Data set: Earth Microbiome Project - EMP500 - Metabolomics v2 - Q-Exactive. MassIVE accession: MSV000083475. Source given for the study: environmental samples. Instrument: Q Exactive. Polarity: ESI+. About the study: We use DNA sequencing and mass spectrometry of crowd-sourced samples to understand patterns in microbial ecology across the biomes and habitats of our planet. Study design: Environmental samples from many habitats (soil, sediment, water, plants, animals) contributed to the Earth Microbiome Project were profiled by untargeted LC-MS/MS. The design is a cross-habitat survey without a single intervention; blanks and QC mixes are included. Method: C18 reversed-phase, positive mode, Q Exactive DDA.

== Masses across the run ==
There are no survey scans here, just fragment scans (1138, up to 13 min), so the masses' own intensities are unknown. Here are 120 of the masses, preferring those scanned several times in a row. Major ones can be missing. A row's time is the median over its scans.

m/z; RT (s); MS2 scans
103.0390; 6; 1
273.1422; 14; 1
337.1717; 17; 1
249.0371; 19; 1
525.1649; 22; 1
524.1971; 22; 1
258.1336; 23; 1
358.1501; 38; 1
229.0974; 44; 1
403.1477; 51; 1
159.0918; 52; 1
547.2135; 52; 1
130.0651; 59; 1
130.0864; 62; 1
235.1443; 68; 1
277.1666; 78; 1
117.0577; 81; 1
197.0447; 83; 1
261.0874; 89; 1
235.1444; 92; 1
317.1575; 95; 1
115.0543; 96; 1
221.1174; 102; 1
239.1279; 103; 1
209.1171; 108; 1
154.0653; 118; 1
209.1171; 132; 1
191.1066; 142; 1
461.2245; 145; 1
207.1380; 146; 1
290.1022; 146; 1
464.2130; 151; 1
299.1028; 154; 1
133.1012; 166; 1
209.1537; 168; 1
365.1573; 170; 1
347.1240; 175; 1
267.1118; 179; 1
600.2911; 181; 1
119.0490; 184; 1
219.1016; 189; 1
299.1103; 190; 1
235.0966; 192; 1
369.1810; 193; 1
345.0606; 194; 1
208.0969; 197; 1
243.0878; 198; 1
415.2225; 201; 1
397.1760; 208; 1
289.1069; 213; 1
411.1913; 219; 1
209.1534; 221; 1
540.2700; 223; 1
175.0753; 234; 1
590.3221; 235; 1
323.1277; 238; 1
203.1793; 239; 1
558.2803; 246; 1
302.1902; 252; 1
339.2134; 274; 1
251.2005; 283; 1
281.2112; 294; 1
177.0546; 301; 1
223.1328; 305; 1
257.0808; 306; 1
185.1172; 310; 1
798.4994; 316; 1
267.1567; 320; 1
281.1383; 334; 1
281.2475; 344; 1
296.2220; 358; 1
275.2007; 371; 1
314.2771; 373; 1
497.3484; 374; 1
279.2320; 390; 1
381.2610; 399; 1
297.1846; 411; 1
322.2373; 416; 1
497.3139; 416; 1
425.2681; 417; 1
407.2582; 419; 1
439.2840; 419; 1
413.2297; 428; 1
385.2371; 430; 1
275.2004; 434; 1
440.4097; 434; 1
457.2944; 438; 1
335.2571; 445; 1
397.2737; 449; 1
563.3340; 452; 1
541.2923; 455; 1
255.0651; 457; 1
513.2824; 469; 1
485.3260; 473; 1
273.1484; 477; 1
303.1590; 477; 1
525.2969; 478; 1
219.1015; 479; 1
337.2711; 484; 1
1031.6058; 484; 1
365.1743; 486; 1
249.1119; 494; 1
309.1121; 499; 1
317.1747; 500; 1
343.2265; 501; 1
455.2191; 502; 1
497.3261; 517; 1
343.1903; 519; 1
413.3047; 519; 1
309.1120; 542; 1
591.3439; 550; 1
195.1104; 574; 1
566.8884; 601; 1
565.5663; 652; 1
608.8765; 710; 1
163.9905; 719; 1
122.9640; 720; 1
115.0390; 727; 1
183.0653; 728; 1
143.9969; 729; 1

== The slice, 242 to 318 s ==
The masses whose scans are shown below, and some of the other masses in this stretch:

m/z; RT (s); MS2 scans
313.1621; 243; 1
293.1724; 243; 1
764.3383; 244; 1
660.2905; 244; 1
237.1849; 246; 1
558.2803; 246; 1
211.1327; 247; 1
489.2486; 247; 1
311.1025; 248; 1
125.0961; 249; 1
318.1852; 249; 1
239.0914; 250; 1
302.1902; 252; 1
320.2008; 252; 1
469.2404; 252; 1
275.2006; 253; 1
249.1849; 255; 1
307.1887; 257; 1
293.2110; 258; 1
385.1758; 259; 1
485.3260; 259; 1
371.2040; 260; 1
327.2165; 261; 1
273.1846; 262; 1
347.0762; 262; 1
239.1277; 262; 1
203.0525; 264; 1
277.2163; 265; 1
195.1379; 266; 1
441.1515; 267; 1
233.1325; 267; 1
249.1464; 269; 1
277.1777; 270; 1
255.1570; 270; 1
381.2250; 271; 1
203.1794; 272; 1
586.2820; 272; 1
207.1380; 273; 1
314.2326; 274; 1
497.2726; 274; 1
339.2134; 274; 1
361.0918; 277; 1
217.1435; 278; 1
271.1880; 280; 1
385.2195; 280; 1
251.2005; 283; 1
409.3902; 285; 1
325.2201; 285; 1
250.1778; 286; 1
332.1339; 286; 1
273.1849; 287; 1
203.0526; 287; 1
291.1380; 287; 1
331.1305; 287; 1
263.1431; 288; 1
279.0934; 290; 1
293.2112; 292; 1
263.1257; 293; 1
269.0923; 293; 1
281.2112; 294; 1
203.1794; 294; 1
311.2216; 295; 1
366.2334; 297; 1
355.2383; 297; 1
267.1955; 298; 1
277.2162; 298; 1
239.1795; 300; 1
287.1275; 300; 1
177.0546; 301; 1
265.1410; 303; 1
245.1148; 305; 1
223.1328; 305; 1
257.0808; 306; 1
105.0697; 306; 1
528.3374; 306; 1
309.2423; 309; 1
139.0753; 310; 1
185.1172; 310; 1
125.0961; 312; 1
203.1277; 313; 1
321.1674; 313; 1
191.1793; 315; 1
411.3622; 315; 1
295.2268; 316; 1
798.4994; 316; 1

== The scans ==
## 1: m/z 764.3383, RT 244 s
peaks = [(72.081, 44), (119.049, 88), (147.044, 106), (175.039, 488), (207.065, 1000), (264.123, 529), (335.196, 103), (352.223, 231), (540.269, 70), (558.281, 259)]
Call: Ion C40H50N3O12+, likely [M+H]+ of C40H49N3O12; structure open.
Peak assignments:
  72.081: C4H10N+
  119.049: C8H7O+
  147.044: C9H7O2+
  175.039: C10H7O3+
  207.065: C11H11O4+
  264.123: C14H18NO4+
  335.196: C18H27N2O4+
  352.223: C18H30N3O4+
  540.269: C29H38N3O7+
  558.281: C29H40N3O8+
Possible structures for C40H49N3O12 [M+H]+ (probability):
  19% COc1cc(C=CC(=O)NCCCCN(CCCNC(=O)C=Cc2cc(OC)c(O)c(OC)c2)C(=O)C=Cc2cc(OC)c(O)c(OC)c2)cc(OC)c1O (in silico)
  81% not listed

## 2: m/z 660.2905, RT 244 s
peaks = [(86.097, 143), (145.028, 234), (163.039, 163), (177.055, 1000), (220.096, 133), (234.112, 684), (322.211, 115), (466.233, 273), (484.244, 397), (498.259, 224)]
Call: Ion C36H42N3O9+, likely [M+H]+ of C36H41N3O9; structure open.
Peak assignments:
  86.097: C5H12N+
  145.028: C9H5O2+
  163.039: C9H7O3+
  177.055: C10H9O3+
  220.096: C12H14NO3+
  234.112: C13H16NO3+
  466.233: C26H32N3O5+
  484.244: C26H34N3O6+
  498.259: C27H36N3O6+
Possible structures for C36H41N3O9 [M+H]+ (probability):
  17% COc1cc(C=CC(=O)NCCCCN(CCCNC(=O)C=Cc2ccc(O)c(OC)c2)C(=O)C=Cc2ccc(O)c(O)c2)ccc1O (in silico)
  83% not listed

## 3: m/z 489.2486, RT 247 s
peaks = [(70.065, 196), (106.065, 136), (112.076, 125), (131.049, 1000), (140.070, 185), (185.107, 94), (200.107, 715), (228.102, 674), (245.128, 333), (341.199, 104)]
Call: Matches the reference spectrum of Roccanin. Formula C28H32N4O4, ion [M+H]+, structure O=C1NC(c2ccccc2)CC(=O)N2CCCC2C(=O)NC(c2ccccc2)CC(=O)N2CCCC12.
Peak assignments:
  70.065: C4H8N+ pyrrolinium (proline/pyrrolidine immonium)
  106.065: C7H8N+
  112.076: C6H10NO+
  131.049: C9H7O+
  140.070: C7H10NO2+
  185.107: C12H13N2+
  200.107: C13H14NO+
  228.102: C14H14NO2+
  245.128: C14H17N2O2+
  341.199: C21H27NO3+•

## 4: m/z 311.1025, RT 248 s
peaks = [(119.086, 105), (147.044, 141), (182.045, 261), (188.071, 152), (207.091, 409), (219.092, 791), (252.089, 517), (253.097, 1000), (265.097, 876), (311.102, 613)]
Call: The ion is C17H15N2O4+.
Peak assignments:
  119.086: C9H11+
  147.044: C9H7O2+
  182.045: C8H8NO4+
  188.071: C11H10NO2+
  207.091: C14H11N2+
  219.092: C15H11N2+ (loss of C2H4O4)
  252.089: C15H12N2O2+•
  253.097: C15H13N2O2+ (loss of C2H2O2)
  265.097: C16H13N2O2+ (loss of CH2O2)
  311.102: precursor

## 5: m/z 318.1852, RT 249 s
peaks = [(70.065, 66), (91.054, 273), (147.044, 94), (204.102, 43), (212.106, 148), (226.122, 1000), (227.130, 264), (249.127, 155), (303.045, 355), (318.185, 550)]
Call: Ion C22H24NO+, likely [M+H]+ of C22H23NO; structure open.
Peak assignments:
  70.065: C4H8N+
  91.054: C7H7+
  212.106: C14H14NO+
  226.122: C15H16NO+ (loss of C7H8)
  227.130: C15H17NO+•
  249.127: C18H17O+ (loss of C4H7N)
  318.185: precursor

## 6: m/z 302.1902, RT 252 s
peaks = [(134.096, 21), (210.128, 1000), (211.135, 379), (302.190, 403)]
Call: The ion is C22H24N+.
Peak assignments:
  210.128: C15H16N+ (loss of C7H8)
  211.135: C15H17N+•
  302.190: precursor

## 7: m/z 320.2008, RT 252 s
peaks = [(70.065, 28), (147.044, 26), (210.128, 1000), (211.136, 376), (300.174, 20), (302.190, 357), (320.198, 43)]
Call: Tentatively 1,1-diphenyl-5-piperidin-1-ylpent-3-yn-1-ol, OC(CC#CCN1CCCCC1)(c1ccccc1)c1ccccc1 (C22H25NO, [M+H]+).
Peak assignments:
  210.128: C15H16N+
  211.136: C15H17N+•
  302.190: C22H24N+ (loss of H2O)
  320.198: precursor
Possible structures for C22H25NO [M+H]+ (probability):
  53% 1,1-diphenyl-5-piperidin-1-ylpent-3-yn-1-ol, OC(CC#CCN1CCCCC1)(c1ccccc1)c1ccccc1
  47% not listed

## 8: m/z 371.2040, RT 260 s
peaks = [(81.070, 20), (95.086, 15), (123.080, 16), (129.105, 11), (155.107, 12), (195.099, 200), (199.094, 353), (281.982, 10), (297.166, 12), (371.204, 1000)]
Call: Ion C17H32NaO7+, likely [M+Na]+ of C17H32O7; structure open.
Peak assignments:
  81.070: C6H9+
  95.086: C7H11+
  123.080: C8H11O+
  195.099: C9H16NaO3+
  199.094: C8H16NaO4+
  371.204: precursor

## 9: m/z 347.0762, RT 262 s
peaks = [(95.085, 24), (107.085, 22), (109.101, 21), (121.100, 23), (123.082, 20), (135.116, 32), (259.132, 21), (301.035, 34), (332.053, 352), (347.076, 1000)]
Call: Tentative composition C17H15O8+. Likely class: Flavonoids.
Peak assignments:
  301.035: C15H9O7+ (loss of C2H6O)
  332.053: C16H12O8+•
  347.076: precursor

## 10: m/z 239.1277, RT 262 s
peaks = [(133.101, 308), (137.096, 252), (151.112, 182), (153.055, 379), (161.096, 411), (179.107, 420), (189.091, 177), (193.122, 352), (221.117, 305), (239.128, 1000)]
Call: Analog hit: Methyl jasmonate | CCC=CCC1C(=O)CCC1CC(=O)OC | [M+H]+ | delta +13.9793 | +O -H2. Ion C13H19O4+, neutral C13H18O4. The link is tentative.
Peak assignments:
  133.101: C10H13+
  137.096: C9H13O+
  151.112: C10H15O+ (loss of C3H4O3)
  161.096: C11H13O+ (loss of C2H6O3)
  179.107: C11H15O2+ (loss of C2H4O2)
  189.091: C12H13O2+
  193.122: C12H17O2+ (loss of CH2O2)
  221.117: C13H17O3+ (loss of H2O)
  239.128: precursor

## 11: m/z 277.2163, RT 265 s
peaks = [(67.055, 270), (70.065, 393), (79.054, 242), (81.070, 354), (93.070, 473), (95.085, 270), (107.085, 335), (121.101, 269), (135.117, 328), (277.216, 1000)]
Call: [M+H-H2O]+ of FA 18:3;O, C18H30O3; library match, given at the level the spectrum supports. Only the carbons, unsaturation and extra oxygens of the chain are known.
Peak assignments:
  67.055: C5H7+
  79.054: C6H7+
  81.070: C6H9+
  93.070: C7H9+
  95.085: C7H11+
  107.085: C8H11+
  121.101: C9H13+
  135.117: C10H15+
  277.216: precursor

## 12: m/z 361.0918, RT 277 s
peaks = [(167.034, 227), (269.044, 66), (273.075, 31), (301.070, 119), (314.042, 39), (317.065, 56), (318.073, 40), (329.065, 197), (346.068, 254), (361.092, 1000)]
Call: Ion C18H17O8+, likely [M+H]+ of C18H16O8; structure open.
Peak assignments:
  167.034: C8H7O4+
  269.044: C15H9O5+ (loss of C3H8O3)
  273.075: C15H13O5+ (loss of C3H4O3)
  301.070: C16H13O6+ (loss of C2H4O2)
  314.042: C16H10O7+•
  317.065: C16H13O7+ (loss of C2H4O)
  318.073: C16H14O7+•
  329.065: C17H13O7+ (loss of CH4O)
  346.068: C17H14O8+•
  361.092: precursor

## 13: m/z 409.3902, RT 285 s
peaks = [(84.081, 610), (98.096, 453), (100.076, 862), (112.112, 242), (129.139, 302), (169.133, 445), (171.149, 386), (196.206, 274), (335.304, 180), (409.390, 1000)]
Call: Ion C24H49N4O+, likely [M+H]+ of C24H48N4O; structure open.
Peak assignments:
  84.081: C5H10N+
  98.096: C6H12N+
  100.076: C5H10NO+
  112.112: C7H14N+
  129.139: C7H17N2+
  169.133: C9H17N2O+
  171.149: C9H19N2O+
  196.206: C13H26N+
  409.390: precursor
Possible structures for C24H48N4O [M+H]+ (probability):
  12% CCC=CCCCCCCCC1CC(=O)NCCCNCCCCNCCCN1 (in silico)
  88% not listed

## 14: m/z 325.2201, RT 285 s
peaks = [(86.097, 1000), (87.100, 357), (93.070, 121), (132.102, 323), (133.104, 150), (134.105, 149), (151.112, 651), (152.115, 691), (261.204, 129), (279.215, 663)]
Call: Tentative composition C18H30NO4+. What was isolated is the M+1 isotope of that ion.

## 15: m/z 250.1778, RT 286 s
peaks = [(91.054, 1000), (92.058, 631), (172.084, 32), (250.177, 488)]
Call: Ion C13H25NNaO2+, likely [M+Na]+ of C13H25NO2; structure open. Another ion of the same compound would help confirm this.
Peak assignments:
  91.054: C7H7+
  250.177: precursor

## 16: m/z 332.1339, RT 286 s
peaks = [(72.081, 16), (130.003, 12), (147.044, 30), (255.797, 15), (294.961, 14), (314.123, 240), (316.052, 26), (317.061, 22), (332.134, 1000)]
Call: Neutral losses: H2O to 314.123. Formula candidates: C14H22NO8+, score 0.93. If right, neutral C14H21NO8, [M+H]+. If C14H22NO8+: fragments: 314.123 C14H20NO7+, 147.044 C9H7O2+, 72.081 C4H10N+.

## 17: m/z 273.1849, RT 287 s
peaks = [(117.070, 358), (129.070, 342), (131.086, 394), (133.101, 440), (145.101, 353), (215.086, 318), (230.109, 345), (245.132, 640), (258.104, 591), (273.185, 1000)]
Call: The ion is C18H25O2+.
Peak assignments:
  117.070: C9H9+
  129.070: C10H9+
  131.086: C10H11+
  133.101: C10H13+
  145.101: C11H13+
  273.185: precursor

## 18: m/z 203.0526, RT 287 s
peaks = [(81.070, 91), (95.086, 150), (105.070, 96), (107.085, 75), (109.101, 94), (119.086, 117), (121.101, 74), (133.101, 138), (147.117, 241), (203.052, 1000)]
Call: Tentative composition C6H12NaO6+. The call may need more than this one scan.

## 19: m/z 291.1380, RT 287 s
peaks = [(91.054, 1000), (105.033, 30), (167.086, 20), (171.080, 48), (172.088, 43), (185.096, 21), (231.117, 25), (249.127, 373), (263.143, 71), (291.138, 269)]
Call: The ion is C20H19O2+.
Peak assignments:
  91.054: C7H7+
  171.080: C12H11O+
  249.127: C18H17O+ (loss of C2H2O)
  263.143: C19H19O+ (loss of CO)
  291.138: precursor

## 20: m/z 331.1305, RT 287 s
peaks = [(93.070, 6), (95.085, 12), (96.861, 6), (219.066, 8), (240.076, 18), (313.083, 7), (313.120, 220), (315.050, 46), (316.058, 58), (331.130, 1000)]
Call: Tentative composition C17H24KO4+. Another ion of the same compound would help confirm this.
Peak assignments:
  95.085: C7H11+
  313.120: C17H22KO3+ (loss of H2O)
  331.130: precursor

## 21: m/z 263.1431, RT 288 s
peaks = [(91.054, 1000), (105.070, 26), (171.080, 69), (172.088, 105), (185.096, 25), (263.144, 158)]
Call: The ion is C19H19O+.
Peak assignments:
  91.054: C7H7+
  171.080: C12H11O+ (loss of C7H8)
  172.088: C12H12O+•
  263.144: precursor

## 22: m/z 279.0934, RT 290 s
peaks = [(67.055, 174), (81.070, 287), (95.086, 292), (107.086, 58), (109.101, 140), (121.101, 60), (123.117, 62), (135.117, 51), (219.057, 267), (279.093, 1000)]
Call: The ion is C18H16OP+.

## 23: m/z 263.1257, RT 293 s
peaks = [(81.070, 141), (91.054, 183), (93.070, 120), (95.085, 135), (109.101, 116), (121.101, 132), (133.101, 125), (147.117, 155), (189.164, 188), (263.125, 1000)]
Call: Ion C13H20NaO4+, likely [M+Na]+ of C13H20O4; structure open. This scan alone may not settle the call.
Peak assignments:
  81.070: C6H9+
  91.054: C7H7+
  93.070: C7H9+
  95.085: C7H11+
  109.101: C8H13+
  121.101: C9H13+
  133.101: C10H13+
  147.117: C11H15+
  263.125: precursor

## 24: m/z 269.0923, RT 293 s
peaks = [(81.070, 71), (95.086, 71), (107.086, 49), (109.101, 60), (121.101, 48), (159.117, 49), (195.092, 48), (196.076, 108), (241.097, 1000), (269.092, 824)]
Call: Ion C15H13N2O3+, likely [M+H]+ of C15H12N2O3; structure open.
Peak assignments:
  195.092: C13H11N2+ (loss of C2H2O3)
  196.076: C13H10NO+ (loss of C2H3NO2)
  241.097: C14H13N2O2+ (loss of CO)
  269.092: precursor
Possible structures for C15H12N2O3 [M+H]+ (probability):
  14% CCC(=O)c1nc(C(=O)O)cc2c1[nH]c1ccccc12 (in silico)
  11% 1-acetyl-4-methyl-9H-pyrido[3,4-b]indole-3-carboxylic acid, CC(=O)c1nc(C(=O)O)c(C)c2c1[nH]c1ccccc12
  5% CC(=O)c1nc(C(=O)O)cc2c3ccccc3n(C)c12 (in silico)
  70% not listed

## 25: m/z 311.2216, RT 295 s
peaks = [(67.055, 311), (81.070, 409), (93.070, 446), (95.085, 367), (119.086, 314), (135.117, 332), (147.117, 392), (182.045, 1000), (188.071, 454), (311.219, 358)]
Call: The ion is C18H31O4+.
Peak assignments:
  67.055: C5H7+
  81.070: C6H9+
  93.070: C7H9+
  95.085: C7H11+
  119.086: C9H11+
  135.117: C10H15+
  147.117: C11H15+
  311.219: precursor

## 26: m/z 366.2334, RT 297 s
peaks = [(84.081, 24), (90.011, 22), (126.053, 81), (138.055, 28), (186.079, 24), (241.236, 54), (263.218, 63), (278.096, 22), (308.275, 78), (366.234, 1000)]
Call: Fragments with one fitting formula: 138.055 C7H8NO2+, 84.081 C5H10N+. Often a marker: 84.081 (lysine or pipecolate immonium); isomers are possible.

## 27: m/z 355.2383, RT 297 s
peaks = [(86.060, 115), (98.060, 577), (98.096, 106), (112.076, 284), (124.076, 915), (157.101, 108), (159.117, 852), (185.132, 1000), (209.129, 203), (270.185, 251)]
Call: Formula candidates: C22H31N2O2+, score 0.79. If right, neutral C22H30N2O2, [M+H]+. If C22H31N2O2+: assigned product ions: 270.185 C18H24NO+, 209.129 C11H17N2O2+, 185.132 C14H17+, 159.117 C12H15+, 157.101 C12H13+, 124.076 C7H10NO+, 112.076 C6H10NO+, 98.096 C6H12N+, 98.060 C5H8NO+, 86.060 C4H8NO+.

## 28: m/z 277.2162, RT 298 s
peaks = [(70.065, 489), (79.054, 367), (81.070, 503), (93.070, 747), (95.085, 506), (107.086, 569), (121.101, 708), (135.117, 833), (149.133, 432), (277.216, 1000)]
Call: FA 18:3;O, C18H30O3, [M+H-H2O]+ (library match). Only the carbons, unsaturation and extra oxygens of the chain are known.
Peak assignments:
  79.054: C6H7+
  81.070: C6H9+
  93.070: C7H9+
  95.085: C7H11+
  107.086: C8H11+
  121.101: C9H13+
  135.117: C10H15+
  149.133: C11H17+
  277.216: precursor

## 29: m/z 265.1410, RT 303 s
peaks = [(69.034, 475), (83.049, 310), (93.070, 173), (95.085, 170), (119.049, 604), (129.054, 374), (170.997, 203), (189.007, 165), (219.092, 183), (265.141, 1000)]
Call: Ion C13H22NaO4+, likely [M+Na]+ of C13H22O4; structure open. This scan alone may not settle the call.
Peak assignments:
  69.034: C4H5O+
  83.049: C5H7O+
  93.070: C7H9+
  95.085: C7H11+
  119.049: C8H7O+
  129.054: C6H9O3+
  265.141: precursor

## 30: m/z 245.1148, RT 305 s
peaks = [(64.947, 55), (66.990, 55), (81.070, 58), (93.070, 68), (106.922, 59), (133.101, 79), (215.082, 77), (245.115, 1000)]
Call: The ion is C13H18NaO3+. Another ion of the same compound would help confirm this.

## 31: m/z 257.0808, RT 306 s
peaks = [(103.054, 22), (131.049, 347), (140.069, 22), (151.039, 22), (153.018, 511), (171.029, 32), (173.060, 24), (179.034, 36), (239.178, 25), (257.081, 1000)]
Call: C15H12O4, seen as [M+H]+. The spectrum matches Pinocembrin, O=C1CC(c2ccccc2)Oc2cc(O)cc(O)c21 (MSI level 2).
Peak assignments:
  103.054: C8H7+
  131.049: C9H7O+
  151.039: C8H7O3+
  153.018: C7H5O4+
  173.060: C11H9O2+ (loss of C4H4O2)
  179.034: C9H7O4+ (piece *C1CC(=O)c2c(O)cc(O)cc2O1)
  257.081: precursor

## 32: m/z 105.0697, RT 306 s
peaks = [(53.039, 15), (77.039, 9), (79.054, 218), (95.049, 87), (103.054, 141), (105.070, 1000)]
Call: The ion is C8H9+. Possibly formed in the source.

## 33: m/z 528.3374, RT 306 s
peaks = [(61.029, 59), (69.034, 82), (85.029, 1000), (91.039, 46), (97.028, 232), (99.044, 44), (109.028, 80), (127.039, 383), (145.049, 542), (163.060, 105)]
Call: Ion C24H50NO11+, likely [M+NH4]+ of C24H46O11; structure open.
Peak assignments:
  61.029: C2H5O2+
  69.034: C4H5O+
  85.029: C4H5O2+
  91.039: C3H7O3+
  97.028: C5H5O2+
  99.044: C5H7O2+
  109.028: C6H5O2+
  127.039: C6H7O3+
  145.049: C6H9O4+
  163.060: C6H11O5+

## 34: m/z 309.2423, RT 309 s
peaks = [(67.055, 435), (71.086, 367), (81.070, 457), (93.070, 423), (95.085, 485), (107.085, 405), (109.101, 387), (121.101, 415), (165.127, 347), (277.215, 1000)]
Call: The ion is C19H33O3+.
Peak assignments:
  67.055: C5H7+
  71.086: C5H11+
  81.070: C6H9+
  93.070: C7H9+
  95.085: C7H11+
  107.085: C8H11+
  109.101: C8H13+
  121.101: C9H13+
  165.127: C11H17O+

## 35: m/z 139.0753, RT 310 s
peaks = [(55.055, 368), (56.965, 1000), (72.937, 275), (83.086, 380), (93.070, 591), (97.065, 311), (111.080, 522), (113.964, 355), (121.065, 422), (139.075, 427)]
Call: The ion is C8H11O2+.
Peak assignments:
  55.055: C4H7+ (loss of C4H4O2)
  83.086: C6H11+ (loss of C2O2)
  93.070: C7H9+ (loss of CH2O2)
  97.065: C6H9O+ (loss of C2H2O)
  111.080: C7H11O+ (loss of CO)
  121.065: C8H9O+ (loss of H2O)
  139.075: precursor

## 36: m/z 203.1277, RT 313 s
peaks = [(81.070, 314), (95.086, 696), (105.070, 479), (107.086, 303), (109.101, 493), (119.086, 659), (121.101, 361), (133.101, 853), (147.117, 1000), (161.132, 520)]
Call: Ion C10H19O4+, likely [M+H]+ of C10H18O4; structure open.
Peak assignments:
  81.070: C6H9+
  95.086: C7H11+
  105.070: C8H9+
  107.086: C8H11+
  109.101: C8H13+ (loss of C2H6O4)
  119.086: C9H11+
  121.101: C9H13+
Possible structures for C10H18O4 [M+H]+ (probability):
  15% COC(=O)CCCCCCCC(=O)O
  15% Sebacic acid, O=C(O)CCCCCCCCC(=O)O
  70% not listed

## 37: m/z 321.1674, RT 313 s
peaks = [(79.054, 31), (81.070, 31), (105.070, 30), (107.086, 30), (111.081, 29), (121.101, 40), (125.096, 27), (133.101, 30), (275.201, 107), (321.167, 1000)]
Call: The ion is C16H26NaO5+. Another ion of the same compound would help confirm this.
Peak assignments:
  79.054: C6H7+
  81.070: C6H9+
  105.070: C8H9+
  107.086: C8H11+
  111.081: C7H11O+
  121.101: C9H13+
  125.096: C8H13O+
  133.101: C10H13+
  321.167: precursor

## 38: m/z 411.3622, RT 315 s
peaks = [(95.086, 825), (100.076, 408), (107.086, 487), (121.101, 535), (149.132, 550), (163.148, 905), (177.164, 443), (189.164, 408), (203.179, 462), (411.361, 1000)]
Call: Fragments with one fitting formula: 163.148 C12H19+, 149.132 C11H17+, 121.101 C9H13+, 107.086 C8H11+, 100.076 C5H10NO+, 95.086 C7H11+.

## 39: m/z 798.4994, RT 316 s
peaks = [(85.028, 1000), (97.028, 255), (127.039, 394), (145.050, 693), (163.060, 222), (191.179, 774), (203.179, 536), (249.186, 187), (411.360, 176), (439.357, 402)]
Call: Ion C42H72NO13+, likely [M+NH4]+ of C42H68O13; structure open. Likely class: Prenol lipids.
Peak assignments:
  85.028: C4H5O2+
  97.028: C5H5O2+
  127.039: C6H7O3+
  145.050: C6H9O4+
  163.060: C6H11O5+
  191.179: C14H23+
  203.179: C15H23+
  249.186: C16H25O2+
  439.357: C30H47O2+
Possible structures for C42H68O13 [M+NH4]+ (probability):
  5% CC1(C)CCC2(C(=O)O)CCC3(C)C(=CCC4C5(C)CCC(OC6OC(CO)C(OC7OC(CO)C(O)C(O)C7O)C(O)C6O)C(C)(C)C5CCC43C)C2C1
  5% Acutoside a, CC1(C)CCC2(C(=O)O)CCC3(C)C(=CCC4C5(C)CCC(OC6OC(CO)C(O)C(O)C6OC6OC(CO)C(O)C(O)C6O)C(C)(C)C5CCC43C)C2C1
  5% CC1(C)CCC2(C(=O)OC3OC(COC4OC(CO)C(O)C(O)C4O)C(O)C(O)C3O)CCC3(C)C(=CCC4C5(C)CCC(O)C(C)(C)C5CCC43C)C2C1
  3% CC1(C)CCC2(C(=O)O)CCC3(C)C(=CCC4C5(C)CCC(OC6OC(COC7OC(CO)C(O)C(O)C7O)C(O)C(O)C6O)C(C)(C)C5CCC43C)C2C1
  82% not listed

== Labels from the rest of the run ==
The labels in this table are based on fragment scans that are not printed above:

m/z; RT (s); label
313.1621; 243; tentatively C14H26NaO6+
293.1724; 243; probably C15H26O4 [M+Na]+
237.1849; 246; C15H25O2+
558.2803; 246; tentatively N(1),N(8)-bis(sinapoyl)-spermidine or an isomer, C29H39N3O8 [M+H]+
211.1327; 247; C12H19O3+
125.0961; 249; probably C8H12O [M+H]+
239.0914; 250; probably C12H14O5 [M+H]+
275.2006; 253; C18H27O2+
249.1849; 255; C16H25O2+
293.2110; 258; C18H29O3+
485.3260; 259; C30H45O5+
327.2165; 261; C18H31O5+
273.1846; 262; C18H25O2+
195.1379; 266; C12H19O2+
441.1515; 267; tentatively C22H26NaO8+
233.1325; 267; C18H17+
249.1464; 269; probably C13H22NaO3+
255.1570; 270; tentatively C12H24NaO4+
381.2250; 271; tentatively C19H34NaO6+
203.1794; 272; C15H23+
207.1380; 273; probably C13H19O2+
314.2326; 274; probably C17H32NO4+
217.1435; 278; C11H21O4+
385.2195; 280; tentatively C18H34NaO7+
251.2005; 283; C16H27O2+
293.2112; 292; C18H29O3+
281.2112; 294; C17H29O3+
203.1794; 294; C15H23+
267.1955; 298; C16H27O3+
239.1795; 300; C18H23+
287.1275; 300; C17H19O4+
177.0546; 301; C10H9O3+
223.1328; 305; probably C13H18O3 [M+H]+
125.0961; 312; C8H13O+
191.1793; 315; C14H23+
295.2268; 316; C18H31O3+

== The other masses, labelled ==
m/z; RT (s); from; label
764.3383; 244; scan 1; probably C40H49N3O12 [M+H]+
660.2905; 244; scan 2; probably C36H41N3O9 [M+H]+
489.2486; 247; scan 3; putatively Roccanin, C28H32N4O4 [M+H]+
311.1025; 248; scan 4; C17H15N2O4+
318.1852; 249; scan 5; probably C22H23NO [M+H]+
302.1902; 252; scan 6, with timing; probably [M+H-H2O]+ of the molecule that gives 320.2008 (tentatively 1,1-diphenyl-5-piperidin-1-ylpent-3-yn-1-ol)
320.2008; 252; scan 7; tentatively 1,1-diphenyl-5-piperidin-1-ylpent-3-yn-1-ol, C22H25NO [M+H]+
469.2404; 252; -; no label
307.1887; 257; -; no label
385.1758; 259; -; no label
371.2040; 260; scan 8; probably C17H32O7 [M+Na]+
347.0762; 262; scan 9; tentatively C17H15O8+
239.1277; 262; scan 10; probably C13H18O4 [M+H]+
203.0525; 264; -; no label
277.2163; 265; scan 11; putatively FA 18:3;O, C18H30O3 [M+H-H2O]+
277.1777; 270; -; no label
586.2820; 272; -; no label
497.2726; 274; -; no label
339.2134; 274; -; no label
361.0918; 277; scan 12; probably C18H16O8 [M+H]+
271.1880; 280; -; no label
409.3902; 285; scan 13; probably C24H48N4O [M+H]+
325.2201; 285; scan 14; perhaps an isotope peak of C18H30NO4+
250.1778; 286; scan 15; probably C13H25NO2 [M+Na]+
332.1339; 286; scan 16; no label
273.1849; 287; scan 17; C18H25O2+
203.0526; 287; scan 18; tentatively C6H12NaO6+
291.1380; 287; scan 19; C20H19O2+
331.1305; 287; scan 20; tentatively C17H24KO4+
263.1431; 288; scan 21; C19H19O+
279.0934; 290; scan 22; probably C18H16OP+
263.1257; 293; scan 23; probably C13H20O4 [M+Na]+
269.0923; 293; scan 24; probably C15H12N2O3 [M+H]+
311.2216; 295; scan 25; C18H31O4+
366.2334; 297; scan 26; no label
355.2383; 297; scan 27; no label
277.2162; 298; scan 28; putatively FA 18:3;O, C18H30O3 [M+H-H2O]+
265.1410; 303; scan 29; probably C13H22O4 [M+Na]+
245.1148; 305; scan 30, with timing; probably [M+Na]+ of the molecule that gives 223.1328 (C13H18O3)
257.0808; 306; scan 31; putatively Pinocembrin, C15H12O4 [M+H]+
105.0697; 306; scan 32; probably C8H9+
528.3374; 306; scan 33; probably C24H46O11 [M+NH4]+
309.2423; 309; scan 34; C19H33O3+
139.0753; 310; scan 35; C8H11O2+
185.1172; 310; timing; probably [M+H-H2O]+ of the molecule that gives 203.1277 (C10H18O4)
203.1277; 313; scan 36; probably C10H18O4 [M+H]+
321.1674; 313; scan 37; probably C16H26NaO5+
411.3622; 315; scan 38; no label
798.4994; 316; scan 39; probably C42H68O13 [M+NH4]+

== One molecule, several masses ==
- At 252 s, 2 masses probably come from one molecule, tentatively 1,1-diphenyl-5-piperidin-1-ylpent-3-yn-1-ol (C22H25NO): 320.2008 [M+H]+ and 302.1902 [M+H-H2O]+.
- At 305 s, 2 masses probably come from one molecule, C13H18O3: 223.1328 [M+H]+ and 245.1148 [M+Na]+.
- At 313 s, 2 masses probably come from one molecule, C10H18O4: 203.1277 [M+H]+ and 185.1172 [M+H-H2O]+.